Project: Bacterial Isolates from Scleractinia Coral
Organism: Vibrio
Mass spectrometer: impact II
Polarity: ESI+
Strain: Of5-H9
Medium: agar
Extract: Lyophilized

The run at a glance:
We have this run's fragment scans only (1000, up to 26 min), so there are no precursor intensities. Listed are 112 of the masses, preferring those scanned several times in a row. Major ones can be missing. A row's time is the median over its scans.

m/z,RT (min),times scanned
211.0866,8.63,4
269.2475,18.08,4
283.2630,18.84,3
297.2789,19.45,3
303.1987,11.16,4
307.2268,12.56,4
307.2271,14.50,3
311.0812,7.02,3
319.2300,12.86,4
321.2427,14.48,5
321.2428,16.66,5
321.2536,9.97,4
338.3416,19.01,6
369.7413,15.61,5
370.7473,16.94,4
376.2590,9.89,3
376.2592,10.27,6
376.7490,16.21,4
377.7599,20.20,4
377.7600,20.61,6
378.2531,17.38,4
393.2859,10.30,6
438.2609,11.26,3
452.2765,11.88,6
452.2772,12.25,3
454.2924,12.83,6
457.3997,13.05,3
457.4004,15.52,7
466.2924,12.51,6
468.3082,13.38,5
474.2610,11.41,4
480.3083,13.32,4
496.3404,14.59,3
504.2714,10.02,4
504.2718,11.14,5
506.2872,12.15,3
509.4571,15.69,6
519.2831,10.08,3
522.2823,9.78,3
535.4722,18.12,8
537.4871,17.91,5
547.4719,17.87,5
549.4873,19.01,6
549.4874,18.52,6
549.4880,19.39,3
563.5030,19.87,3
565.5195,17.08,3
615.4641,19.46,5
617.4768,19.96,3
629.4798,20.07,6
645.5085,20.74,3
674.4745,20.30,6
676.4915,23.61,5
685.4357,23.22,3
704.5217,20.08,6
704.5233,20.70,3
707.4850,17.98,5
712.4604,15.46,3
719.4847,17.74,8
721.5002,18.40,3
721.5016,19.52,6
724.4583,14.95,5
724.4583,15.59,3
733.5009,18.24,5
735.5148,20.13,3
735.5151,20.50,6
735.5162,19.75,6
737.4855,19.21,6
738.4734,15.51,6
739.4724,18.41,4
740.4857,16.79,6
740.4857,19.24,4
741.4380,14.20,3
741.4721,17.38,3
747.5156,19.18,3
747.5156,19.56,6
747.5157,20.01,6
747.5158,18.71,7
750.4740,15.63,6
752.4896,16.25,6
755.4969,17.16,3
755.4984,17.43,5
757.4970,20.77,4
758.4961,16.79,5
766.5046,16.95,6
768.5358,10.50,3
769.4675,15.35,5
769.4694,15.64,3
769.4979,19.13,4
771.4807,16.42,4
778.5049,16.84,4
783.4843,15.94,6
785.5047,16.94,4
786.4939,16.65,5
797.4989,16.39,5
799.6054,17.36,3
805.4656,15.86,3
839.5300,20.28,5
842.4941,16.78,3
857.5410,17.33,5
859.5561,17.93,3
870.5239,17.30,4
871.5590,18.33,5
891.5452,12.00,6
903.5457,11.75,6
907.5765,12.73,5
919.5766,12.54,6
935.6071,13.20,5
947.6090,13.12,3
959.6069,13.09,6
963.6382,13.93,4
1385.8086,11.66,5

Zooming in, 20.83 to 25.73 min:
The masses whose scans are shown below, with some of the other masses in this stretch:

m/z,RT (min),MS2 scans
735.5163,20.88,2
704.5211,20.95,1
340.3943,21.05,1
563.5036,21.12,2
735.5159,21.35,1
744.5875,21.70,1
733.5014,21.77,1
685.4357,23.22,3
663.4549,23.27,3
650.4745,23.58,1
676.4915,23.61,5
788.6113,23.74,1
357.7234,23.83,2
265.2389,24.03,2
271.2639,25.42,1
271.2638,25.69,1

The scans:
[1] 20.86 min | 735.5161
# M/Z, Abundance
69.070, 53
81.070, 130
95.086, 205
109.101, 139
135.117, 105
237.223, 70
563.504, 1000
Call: Likely formula C39H75O10P ([M+H]+, ion C39H76O10P+). (p = 0.95). Likely class: Glycerophospholipids.
Annotated peaks:
69.070 C5H9+
81.070 C6H9+
95.086 C7H11+
109.101 C8H13+
135.117 C10H15+
563.504 C36H67O4+

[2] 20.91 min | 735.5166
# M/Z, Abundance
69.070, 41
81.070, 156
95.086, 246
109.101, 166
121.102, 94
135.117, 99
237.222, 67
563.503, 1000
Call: Likely formula C39H75O10P ([M+H]+, ion C39H76O10P+). (p = 0.95). Likely class: Glycerophospholipids.
Annotated peaks:
69.070 C5H9+
81.070 C6H9+
95.086 C7H11+
109.101 C8H13+
135.117 C10H15+
237.222 C16H29O+
563.503 C36H67O4+

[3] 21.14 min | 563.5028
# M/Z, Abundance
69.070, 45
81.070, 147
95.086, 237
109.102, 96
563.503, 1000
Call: Ion formula C36H67O4+; adduct and structure open. (p = 0.91).
Annotated peaks:
69.070 C5H9+
81.070 C6H9+
95.086 C7H11+
109.102 C8H13+
563.503 C36H67O4+ precursor

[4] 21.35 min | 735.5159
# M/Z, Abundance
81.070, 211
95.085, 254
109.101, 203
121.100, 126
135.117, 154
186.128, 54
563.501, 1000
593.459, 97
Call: Tentative composition C39H76O10P+.

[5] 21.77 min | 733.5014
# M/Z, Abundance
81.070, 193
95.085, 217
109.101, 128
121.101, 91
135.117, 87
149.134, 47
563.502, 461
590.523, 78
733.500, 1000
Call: Tentative composition C39H74O10P+. (p = 0.59).
Annotated peaks:
81.070 C6H9+
95.085 C7H11+
109.101 C8H13+
135.117 C10H15+
563.502 C36H67O4+
733.500 C39H74O10P+ precursor

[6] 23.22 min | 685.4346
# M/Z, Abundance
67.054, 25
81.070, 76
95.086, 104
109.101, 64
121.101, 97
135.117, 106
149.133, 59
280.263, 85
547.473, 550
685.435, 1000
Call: Tentative composition C42H63NaO4P+. This ion alone may not settle the call.

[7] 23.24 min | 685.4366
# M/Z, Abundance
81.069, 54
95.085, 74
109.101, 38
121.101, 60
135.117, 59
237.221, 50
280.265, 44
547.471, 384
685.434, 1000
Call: Tentative composition C42H63NaO4P+. This ion alone may not settle the call.

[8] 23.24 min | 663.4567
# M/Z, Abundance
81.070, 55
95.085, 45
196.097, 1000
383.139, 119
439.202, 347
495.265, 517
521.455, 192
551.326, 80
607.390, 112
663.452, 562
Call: Tentative composition C42H64O4P+.

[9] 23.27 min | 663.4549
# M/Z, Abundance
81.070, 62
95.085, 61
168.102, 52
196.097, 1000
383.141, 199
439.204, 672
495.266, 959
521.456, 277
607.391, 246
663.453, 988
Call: Tentative composition C42H64O4P+. (p = 0.60).
Annotated peaks:
81.070 C6H9+
95.085 C7H11+
383.141 C22H24O4P+
439.204 C26H32O4P+
495.266 C30H40O4P+
607.391 C38H56O4P+
663.453 C42H64O4P+ precursor

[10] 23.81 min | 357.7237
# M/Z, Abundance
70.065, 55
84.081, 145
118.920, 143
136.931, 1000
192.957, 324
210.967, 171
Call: Likely inorganic or metal-containing ion. (p = 0.80)

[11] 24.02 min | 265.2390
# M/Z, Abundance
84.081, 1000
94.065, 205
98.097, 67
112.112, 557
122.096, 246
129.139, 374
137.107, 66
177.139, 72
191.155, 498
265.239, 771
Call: Likely formula C15H28N4 ([M+H]+, ion C15H29N4+). (p = 0.73).
Annotated peaks:
84.081 C5H10N+
94.065 C6H8N+
98.097 C6H12N+
112.112 C7H14N+
122.096 C8H12N+
129.139 C7H17N2+
137.107 C8H13N2+
177.139 C11H17N2+
191.155 C12H19N2+
265.239 C15H29N4+ precursor
Possible structures for C15H28N4 [M+H]+ (probability):
0.17 NCCCNCCCCNCCCc1cccnc1 (in silico)
0.83 other

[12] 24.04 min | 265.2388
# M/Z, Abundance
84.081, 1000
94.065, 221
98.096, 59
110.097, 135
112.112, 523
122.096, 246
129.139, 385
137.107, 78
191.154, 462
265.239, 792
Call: Likely formula C15H28N4 ([M+H]+, ion C15H29N4+). (p = 0.72).
Annotated peaks:
84.081 C5H10N+
94.065 C6H8N+
98.096 C6H12N+
110.097 C7H12N+
112.112 C7H14N+
122.096 C8H12N+
129.139 C7H17N2+
137.107 C8H13N2+
191.154 C12H19N2+
265.239 C15H29N4+ precursor
Possible structures for C15H28N4 [M+H]+ (probability):
0.17 NCCCNCCCCNCCCc1cccnc1 (in silico)
0.83 other

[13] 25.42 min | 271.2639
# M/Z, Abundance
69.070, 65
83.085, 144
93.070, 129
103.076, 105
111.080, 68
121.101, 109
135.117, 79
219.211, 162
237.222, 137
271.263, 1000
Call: Likely formula C17H34O2 ([M+H]+, ion C17H35O2+). (p = 0.94). Likely class: Fatty Acyls.
Annotated peaks:
69.070 C5H9+
83.085 C6H11+
93.070 C7H9+
103.076 C5H11O2+
111.080 C7H11O+
135.117 C10H15+
219.211 C16H27+
237.222 C16H29O+
271.263 C17H35O2+ precursor

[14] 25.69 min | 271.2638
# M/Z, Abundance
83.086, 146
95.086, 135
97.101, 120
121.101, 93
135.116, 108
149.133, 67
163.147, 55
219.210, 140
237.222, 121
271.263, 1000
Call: Tentatively Methyl hexadecanoate, CCCCCCCCCCCCCCCC(=O)OC or a related isomer (C17H34O2, [M+H]+). (p = 0.61). Likely class: Fatty Acyls.
Annotated peaks:
83.086 C6H11+
95.086 C7H11+
97.101 C7H13+
135.116 C10H15+
149.133 C11H17+
219.210 C16H27+
237.222 C16H29O+
271.263 C17H35O2+ precursor

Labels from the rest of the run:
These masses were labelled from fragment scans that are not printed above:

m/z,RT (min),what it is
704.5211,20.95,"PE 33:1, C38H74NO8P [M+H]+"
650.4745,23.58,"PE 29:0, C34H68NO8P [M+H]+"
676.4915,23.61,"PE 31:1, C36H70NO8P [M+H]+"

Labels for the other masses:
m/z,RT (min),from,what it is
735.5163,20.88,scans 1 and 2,probably C39H75O10P [M+H]+
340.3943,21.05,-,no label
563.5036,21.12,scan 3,C36H67O4+
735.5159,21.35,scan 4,tentatively C39H76O10P+
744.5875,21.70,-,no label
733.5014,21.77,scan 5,tentatively C39H74O10P+
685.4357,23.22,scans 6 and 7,tentatively C42H63NaO4P+
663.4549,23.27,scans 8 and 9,tentatively C42H64O4P+
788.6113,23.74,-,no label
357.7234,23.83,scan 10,probably an inorganic or metal-containing ion
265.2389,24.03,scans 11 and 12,probably C15H28N4 [M+H]+
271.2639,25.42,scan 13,probably C17H34O2 [M+H]+
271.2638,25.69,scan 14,"tentatively Methyl hexadecanoate or an isomer, C17H34O2 [M+H]+"